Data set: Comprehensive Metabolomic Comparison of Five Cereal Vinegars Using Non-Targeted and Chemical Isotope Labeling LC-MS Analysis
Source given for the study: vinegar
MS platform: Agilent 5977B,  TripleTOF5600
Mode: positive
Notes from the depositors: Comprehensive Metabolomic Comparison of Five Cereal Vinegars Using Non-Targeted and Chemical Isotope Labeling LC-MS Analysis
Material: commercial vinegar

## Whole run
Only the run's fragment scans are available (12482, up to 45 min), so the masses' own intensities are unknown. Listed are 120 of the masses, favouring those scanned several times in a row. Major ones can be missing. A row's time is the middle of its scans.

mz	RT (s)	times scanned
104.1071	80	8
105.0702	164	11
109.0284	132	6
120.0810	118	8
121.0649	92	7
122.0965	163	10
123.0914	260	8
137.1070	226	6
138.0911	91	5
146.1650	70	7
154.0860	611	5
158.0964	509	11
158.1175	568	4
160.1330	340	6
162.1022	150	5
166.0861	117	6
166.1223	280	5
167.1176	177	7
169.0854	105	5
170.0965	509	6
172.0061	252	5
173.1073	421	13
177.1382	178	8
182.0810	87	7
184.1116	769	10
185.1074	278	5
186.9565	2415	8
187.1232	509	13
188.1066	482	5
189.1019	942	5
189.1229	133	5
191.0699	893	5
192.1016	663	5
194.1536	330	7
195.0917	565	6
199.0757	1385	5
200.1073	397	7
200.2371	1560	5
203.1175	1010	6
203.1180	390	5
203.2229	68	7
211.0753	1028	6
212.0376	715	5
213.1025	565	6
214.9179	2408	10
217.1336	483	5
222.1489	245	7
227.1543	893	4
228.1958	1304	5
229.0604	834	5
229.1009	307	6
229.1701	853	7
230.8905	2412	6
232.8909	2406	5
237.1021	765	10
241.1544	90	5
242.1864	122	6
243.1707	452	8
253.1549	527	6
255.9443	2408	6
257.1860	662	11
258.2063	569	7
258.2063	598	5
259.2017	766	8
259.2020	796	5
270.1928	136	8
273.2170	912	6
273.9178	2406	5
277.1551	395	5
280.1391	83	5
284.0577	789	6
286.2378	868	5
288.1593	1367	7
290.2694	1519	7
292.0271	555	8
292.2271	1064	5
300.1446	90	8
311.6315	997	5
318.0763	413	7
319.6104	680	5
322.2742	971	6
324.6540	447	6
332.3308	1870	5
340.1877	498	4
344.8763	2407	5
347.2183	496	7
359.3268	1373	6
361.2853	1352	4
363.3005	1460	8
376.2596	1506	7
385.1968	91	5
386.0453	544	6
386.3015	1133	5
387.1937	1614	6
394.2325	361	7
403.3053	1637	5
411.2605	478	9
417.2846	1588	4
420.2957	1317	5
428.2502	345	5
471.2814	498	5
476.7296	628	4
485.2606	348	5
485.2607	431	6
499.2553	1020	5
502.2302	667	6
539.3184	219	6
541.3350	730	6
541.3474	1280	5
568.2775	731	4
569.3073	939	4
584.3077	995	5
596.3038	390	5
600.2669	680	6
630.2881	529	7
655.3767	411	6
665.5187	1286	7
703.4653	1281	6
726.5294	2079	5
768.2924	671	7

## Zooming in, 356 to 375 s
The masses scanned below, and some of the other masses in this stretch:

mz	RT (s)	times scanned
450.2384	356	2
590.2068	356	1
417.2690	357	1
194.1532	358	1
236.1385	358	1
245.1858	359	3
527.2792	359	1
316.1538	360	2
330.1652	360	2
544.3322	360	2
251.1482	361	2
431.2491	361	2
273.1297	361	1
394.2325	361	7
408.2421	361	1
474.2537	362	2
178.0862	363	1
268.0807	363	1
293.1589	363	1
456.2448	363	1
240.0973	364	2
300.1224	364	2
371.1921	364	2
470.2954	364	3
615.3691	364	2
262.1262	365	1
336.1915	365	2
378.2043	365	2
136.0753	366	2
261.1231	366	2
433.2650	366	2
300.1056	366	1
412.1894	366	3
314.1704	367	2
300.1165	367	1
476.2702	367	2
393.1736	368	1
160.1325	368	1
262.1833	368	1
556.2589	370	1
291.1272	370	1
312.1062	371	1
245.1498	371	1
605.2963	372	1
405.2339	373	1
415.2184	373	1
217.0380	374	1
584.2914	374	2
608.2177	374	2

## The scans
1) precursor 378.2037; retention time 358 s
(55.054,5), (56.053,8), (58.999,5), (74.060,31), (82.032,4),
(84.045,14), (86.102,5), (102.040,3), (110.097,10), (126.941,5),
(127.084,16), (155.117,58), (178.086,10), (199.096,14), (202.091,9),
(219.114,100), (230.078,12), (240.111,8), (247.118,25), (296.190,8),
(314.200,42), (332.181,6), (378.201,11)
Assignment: Ion formula probably C19H28N3O5+. This spectrum alone may not be enough to confirm it.
Peak assignments:
- 378.201: C19H28N3O5+ precursor
- 230.078: C8H12N3O5+
- 219.114: C12H15N2O2+
- 199.096: C10H15O4+
- 178.086: C10H12NO2+
- 110.097: C7H12N+
- 84.045: C4H6NO+
- 74.060: C3H8NO+
- 55.054: C4H7+
Structure candidates for C19H27N3O5 [M+H]+, most likely first:
- Val-Tyr-Pro, CC(C)C(N)C(=O)NC(Cc1ccc(O)cc1)C(=O)N1CCCC1C(=O)O 0.28
- Tyr-Val-Pro, CC(C)C(NC(=O)C(N)Cc1ccc(O)cc1)C(=O)N1CCCC1C(=O)O 0.03
- something else 0.69

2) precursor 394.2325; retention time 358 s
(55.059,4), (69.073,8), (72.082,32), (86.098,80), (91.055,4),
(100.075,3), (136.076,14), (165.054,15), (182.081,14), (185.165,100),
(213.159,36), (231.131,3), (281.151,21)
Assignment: Tentatively Leu-Val-Tyr, CC(C)CC(N)C(=O)NC(C(=O)NC(Cc1ccc(O)cc1)C(=O)O)C(C)C or a related isomer (C20H31N3O5, [M+H]+).
Peak assignments:
- 281.151: C14H21N2O4+
- 213.159: C11H21N2O2+
- 185.165: C10H21N2O+
- 182.081: C9H12NO3+
- 136.076: C8H10NO+
- 91.055: C7H7+
- 86.098: C5H12N+
Structure candidates for C20H31N3O5 [M+H]+, most likely first:
- Leu-Val-Tyr, CC(C)CC(N)C(=O)NC(C(=O)NC(Cc1ccc(O)cc1)C(=O)O)C(C)C 0.37
- Ile-Val-Tyr, CCC(C)C(N)C(=O)NC(C(=O)NC(Cc1ccc(O)cc1)C(=O)O)C(C)C 0.12
- something else 0.51

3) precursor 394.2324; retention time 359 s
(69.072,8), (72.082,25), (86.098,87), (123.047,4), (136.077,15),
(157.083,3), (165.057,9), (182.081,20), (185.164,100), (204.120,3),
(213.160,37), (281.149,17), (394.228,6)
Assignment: Tentatively Leu-Val-Tyr, CC(C)CC(N)C(=O)NC(C(=O)NC(Cc1ccc(O)cc1)C(=O)O)C(C)C or a related isomer (C20H31N3O5, [M+H]+). Class: Polypeptides. This scan alone may not settle the call.
Peak assignments:
- 281.149: C14H21N2O4+
- 213.160: C11H21N2O2+
- 185.164: C10H21N2O+
- 182.081: C9H12NO3+

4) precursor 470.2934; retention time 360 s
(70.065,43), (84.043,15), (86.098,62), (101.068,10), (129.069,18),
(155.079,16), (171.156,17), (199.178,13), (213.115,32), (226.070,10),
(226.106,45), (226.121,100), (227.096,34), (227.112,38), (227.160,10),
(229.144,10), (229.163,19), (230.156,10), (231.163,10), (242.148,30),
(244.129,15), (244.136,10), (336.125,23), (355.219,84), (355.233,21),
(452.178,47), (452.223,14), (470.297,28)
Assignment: Ion formula probably C22H40N5O6+. This scan alone may not settle the call.
Peak assignments:
- 470.297: C22H40N5O6+ precursor
- 355.233: C17H31N4O4+
- 244.129: C10H18N3O4+
- 242.148: C6H20N5O5+
- 230.156: C15H20NO+
- 227.096: C14H13NO2+•
- 213.115: C12H13N4+
- 86.098: C5H12N+
- 70.065: C4H8N+

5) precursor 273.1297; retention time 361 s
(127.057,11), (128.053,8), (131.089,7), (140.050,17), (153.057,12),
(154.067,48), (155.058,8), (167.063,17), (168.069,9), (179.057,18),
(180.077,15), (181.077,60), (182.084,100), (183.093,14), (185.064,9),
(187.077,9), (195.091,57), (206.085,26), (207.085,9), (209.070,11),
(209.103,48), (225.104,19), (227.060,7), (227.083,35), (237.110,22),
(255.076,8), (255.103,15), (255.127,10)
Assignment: Precursor loses 2 H2O to 237.110.

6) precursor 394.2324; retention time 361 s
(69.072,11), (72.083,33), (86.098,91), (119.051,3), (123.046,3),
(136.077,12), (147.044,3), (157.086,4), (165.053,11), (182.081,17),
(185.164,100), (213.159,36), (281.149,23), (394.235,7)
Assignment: Ion formula probably C20H32N3O5+. This scan alone may not settle the call.

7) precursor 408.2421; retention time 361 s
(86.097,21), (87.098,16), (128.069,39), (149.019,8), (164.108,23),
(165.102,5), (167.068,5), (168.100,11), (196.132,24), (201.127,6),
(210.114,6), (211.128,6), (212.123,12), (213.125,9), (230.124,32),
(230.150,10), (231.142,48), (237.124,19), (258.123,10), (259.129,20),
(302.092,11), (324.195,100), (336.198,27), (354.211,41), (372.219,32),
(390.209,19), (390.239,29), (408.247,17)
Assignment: Precursor loses 3 H2O to 354.211. Fragments with one fitting formula: 86.097 C5H12N+.

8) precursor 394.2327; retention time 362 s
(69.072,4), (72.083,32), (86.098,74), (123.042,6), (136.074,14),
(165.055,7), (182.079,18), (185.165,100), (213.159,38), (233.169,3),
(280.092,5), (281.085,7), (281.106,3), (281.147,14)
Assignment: Tentatively Leu-Val-Tyr, CC(C)CC(N)C(=O)NC(C(=O)NC(Cc1ccc(O)cc1)C(=O)O)C(C)C or a related isomer (C20H31N3O5, [M+H]+). Class: Polypeptides.
Peak assignments:
- 280.092: C12H14N3O5+
- 213.159: C11H21N2O2+
- 185.165: C10H21N2O+
- 182.079: C4H12N3O5+
- 165.055: C9H9O3+
- 86.098: C5H12N+
Structure candidates for C20H31N3O5 [M+H]+, most likely first:
- Leu-Val-Tyr, CC(C)CC(N)C(=O)NC(C(=O)NC(Cc1ccc(O)cc1)C(=O)O)C(C)C 0.37
- Ile-Val-Tyr, CCC(C)C(N)C(=O)NC(C(=O)NC(Cc1ccc(O)cc1)C(=O)O)C(C)C 0.12
- something else 0.51

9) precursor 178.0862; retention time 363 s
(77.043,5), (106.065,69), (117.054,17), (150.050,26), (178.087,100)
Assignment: Ion C10H12NO2+, likely [M+H]+ of C10H11NO2; structure open.
Peak assignments:
- 178.087: C10H12NO2+ precursor
- 106.065: C7H8N+ (C3H4O2 lost)
Structure candidates for C10H11NO2 [M+H]+, most likely first:
- 1,2,3,4-tetrahydroquinoline-6-carboxylic acid, O=C(O)c1ccc2c(c1)CCCN2 0.29
- 1,2,3,4-tetrahydroquinoline-5-carboxylic acid, O=C(O)c1cccc2c1CCCN2 0.04
- 3-phenyl-1,3-oxazinan-2-one, O=C1OCCCN1c1ccccc1 0.03
- something else 0.64

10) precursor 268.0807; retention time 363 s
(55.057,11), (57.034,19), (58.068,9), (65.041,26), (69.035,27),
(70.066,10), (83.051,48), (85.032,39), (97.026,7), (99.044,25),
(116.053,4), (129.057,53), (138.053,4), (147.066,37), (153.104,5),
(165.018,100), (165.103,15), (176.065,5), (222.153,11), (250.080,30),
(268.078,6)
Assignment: Fragments with one fitting formula: 70.066 C4H8N+, 57.034 C3H5O+.

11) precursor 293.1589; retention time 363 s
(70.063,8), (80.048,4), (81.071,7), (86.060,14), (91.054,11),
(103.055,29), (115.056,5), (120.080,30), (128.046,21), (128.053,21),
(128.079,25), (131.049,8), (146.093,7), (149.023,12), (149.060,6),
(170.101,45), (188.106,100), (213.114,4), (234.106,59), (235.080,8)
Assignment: Fragments with one fitting formula: 103.055 C8H7+, 91.054 C7H7+, 86.060 C4H8NO+, 81.071 C6H9+.

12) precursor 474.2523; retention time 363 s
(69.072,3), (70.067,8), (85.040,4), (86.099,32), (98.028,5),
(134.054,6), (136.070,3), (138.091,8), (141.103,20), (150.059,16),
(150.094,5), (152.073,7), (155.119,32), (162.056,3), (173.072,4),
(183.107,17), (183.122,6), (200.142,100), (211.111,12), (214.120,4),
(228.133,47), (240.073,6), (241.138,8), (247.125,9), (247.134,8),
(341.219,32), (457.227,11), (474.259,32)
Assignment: Ion C20H36N5O8+, likely [M+H]+ of C20H35N5O8; structure open.
Peak assignments:
- 474.259: C20H36N5O8+ precursor
- 457.227: C20H33N4O8+ (NH3 lost)
- 247.134: C15H19O3+
- 247.125: C17H15N2+
- 228.133: C5H18N5O5+
- 211.111: C13H13N3+•
- 155.119: C8H15N2O+
- 141.103: C7H13N2O+

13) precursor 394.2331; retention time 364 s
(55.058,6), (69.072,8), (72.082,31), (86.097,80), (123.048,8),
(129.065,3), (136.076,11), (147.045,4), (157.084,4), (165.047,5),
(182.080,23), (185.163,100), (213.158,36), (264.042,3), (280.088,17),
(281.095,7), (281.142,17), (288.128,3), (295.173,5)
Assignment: Ion formula C20H32N3O5+; adduct and structure open. This scan alone may not settle the call.

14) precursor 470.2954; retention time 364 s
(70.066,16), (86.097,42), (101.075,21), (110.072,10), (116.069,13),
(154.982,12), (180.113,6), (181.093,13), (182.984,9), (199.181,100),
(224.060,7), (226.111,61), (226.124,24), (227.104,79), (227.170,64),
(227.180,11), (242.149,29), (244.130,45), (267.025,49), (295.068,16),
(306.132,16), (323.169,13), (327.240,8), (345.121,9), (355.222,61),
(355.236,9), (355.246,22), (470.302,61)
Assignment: Ion C22H40N5O6+, likely [M+H]+ of C22H39N5O6; structure open. This scan alone may not settle the call.
Peak assignments:
- 470.302: C22H40N5O6+ precursor
- 355.246: C18H33N3O4+•
- 355.236: C17H31N4O4+
- 327.240: C16H31N4O3+
- 244.130: C10H18N3O4+
- 242.149: C11H20N3O3+
- 227.180: C17H23+
- 227.104: C10H15N2O4+
- 226.124: C15H16NO+
- 199.181: C11H23N2O+
- 181.093: C4H13N4O4+
- 180.113: C9H14N3O+
- 110.072: C5H8N3+
- 86.097: C5H12N+
- 70.066: C4H8N+

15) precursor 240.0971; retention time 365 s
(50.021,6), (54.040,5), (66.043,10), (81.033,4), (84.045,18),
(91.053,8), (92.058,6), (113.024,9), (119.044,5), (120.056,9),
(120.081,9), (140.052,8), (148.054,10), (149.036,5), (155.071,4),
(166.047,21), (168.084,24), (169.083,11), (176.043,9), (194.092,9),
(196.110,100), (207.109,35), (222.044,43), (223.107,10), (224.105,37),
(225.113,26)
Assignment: Fragments with one fitting formula: 113.024 C5H5O3+, 84.045 C4H6NO+.

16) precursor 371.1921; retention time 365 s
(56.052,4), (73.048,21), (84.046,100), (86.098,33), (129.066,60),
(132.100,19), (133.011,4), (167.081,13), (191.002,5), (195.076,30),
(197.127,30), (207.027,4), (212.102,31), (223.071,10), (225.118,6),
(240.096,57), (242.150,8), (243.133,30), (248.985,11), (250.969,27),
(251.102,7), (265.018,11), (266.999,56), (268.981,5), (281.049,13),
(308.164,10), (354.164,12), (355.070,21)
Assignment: Fragments with one fitting formula: 129.066 C5H9N2O2+, 86.098 C5H12N+.

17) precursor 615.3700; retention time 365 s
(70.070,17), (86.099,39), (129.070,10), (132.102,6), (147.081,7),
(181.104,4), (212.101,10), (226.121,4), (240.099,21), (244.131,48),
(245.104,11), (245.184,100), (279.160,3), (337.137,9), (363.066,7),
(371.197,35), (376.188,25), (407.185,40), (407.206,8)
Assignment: Ion C28H51N6O9+, likely [M+H]+ of C28H50N6O9; structure open. This scan alone may not settle the call.
Peak assignments:
- 376.188: C21H28O6+•
- 371.197: C18H29NO7+•
- 337.137: C11H21N4O8+
- 244.131: C10H18N3O4+
- 240.099: C10H14N3O4+
- 147.081: C10H11O+
- 132.102: C6H14NO2+
- 129.070: C10H9+
Structure candidates for C28H50N6O9 [M+H]+, most likely first:
- CC(C)CC(N)C(=O)NC(CCC(=O)O)C(=O)NC(CCC(N)=O)C(=O)NC(CC(C)C)C(=O)NC(CC(C)C)C(=O)O 0.25
- something else 0.75

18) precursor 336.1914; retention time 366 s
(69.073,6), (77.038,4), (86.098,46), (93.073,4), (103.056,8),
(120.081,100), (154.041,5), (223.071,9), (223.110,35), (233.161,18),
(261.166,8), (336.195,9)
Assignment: Tentatively Leu-Phe-Gly, CC(C)CC(N)C(=O)NC(Cc1ccccc1)C(=O)NCC(=O)O or a related isomer (C17H25N3O4, [M+H]+). This scan alone may not settle the call.
Peak assignments:
- 336.195: C17H26N3O4+ precursor
- 223.110: C14H13N3+•
- 223.071: C10H11N2O4+
- 120.081: C8H10N+
Structure candidates for C17H25N3O4 [M+H]+, most likely first:
- Leu-Phe-Gly, CC(C)CC(N)C(=O)NC(Cc1ccccc1)C(=O)NCC(=O)O 0.34
- Ile-Phe-Gly, CCC(C)C(N)C(=O)NC(Cc1ccccc1)C(=O)NCC(=O)O 0.06
- something else 0.60

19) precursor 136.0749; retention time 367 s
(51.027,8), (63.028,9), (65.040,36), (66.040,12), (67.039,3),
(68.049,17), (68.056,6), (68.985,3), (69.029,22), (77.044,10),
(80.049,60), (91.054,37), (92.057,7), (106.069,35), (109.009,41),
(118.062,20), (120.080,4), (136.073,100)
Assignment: Precursor loses CH3NO to 91.054. Fragments with one fitting formula: 65.040 C5H5+.

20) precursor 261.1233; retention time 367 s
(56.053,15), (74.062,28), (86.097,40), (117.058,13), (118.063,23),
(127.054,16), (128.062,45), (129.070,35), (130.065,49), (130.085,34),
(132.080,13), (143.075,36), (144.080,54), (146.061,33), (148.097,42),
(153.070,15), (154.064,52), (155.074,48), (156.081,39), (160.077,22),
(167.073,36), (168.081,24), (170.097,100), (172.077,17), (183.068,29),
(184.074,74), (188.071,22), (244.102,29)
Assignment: Precursor loses C5H7NO3 to 132.080. Fragments with one fitting formula: 170.097 C12H12N+, 156.081 C11H10N+, 129.070 C10H9+, 127.054 C10H7+, 86.097 C5H12N+.

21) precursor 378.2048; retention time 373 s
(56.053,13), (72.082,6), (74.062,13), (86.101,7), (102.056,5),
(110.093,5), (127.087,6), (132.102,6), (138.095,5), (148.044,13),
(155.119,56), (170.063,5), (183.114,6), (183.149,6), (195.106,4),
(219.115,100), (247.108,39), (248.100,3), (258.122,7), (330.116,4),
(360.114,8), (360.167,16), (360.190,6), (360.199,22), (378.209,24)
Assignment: Ion C16H32N3O5S+, likely [M+H]+ of C16H31N3O5S; structure open.
Peak assignments:
- 378.209: C16H32N3O5S+ precursor
- 219.115: C9H19N2O2S+
- 195.106: C8H19O3S+
- 183.149: C10H19N2O+
- 183.114: C9H15N2O2+
- 170.063: C8H12NOS+
- 155.119: C8H15N2O+
- 148.044: C5H10NO2S+
- 132.102: C6H14NO2+
- 127.087: C6H11N2O+
- 102.056: C4H8NO2+
- 72.082: C4H10N+

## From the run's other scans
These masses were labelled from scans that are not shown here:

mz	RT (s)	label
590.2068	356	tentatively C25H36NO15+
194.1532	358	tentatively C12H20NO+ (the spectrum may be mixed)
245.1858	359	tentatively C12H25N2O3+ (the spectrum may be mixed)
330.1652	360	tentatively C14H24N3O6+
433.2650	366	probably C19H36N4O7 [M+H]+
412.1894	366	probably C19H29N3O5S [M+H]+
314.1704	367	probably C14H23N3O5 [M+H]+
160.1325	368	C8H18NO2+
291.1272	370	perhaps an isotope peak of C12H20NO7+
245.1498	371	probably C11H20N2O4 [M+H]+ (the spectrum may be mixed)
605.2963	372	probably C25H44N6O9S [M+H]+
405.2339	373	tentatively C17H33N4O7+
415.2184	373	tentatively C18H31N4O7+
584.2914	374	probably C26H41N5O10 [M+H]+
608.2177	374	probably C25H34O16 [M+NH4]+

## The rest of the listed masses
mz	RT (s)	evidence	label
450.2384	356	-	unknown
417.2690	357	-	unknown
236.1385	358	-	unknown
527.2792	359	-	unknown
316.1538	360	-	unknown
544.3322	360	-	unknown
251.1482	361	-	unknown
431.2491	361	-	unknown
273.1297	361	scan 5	unknown
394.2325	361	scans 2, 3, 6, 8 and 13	tentatively Leu-Val-Tyr or an isomer, C20H31N3O5 [M+H]+
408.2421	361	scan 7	unknown
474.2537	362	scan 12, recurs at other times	probably C20H35N5O8 [M+H]+ (perhaps background, or a peak's tail)
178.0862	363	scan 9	probably C10H11NO2 [M+H]+
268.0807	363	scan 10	unknown
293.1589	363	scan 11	unknown
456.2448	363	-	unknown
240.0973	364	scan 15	unknown
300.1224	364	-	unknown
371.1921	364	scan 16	unknown
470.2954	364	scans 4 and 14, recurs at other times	probably C22H39N5O6 [M+H]+ (perhaps background, or a peak's tail)
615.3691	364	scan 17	probably C28H50N6O9 [M+H]+
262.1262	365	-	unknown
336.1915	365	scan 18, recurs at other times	tentatively Leu-Phe-Gly or an isomer, C17H25N3O4 [M+H]+ (perhaps background, or a peak's tail)
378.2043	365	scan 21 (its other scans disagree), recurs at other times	probably C16H31N3O5S [M+H]+ (perhaps background, or a peak's tail)
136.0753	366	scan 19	unknown
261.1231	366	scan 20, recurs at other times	unknown (perhaps background, or a peak's tail)
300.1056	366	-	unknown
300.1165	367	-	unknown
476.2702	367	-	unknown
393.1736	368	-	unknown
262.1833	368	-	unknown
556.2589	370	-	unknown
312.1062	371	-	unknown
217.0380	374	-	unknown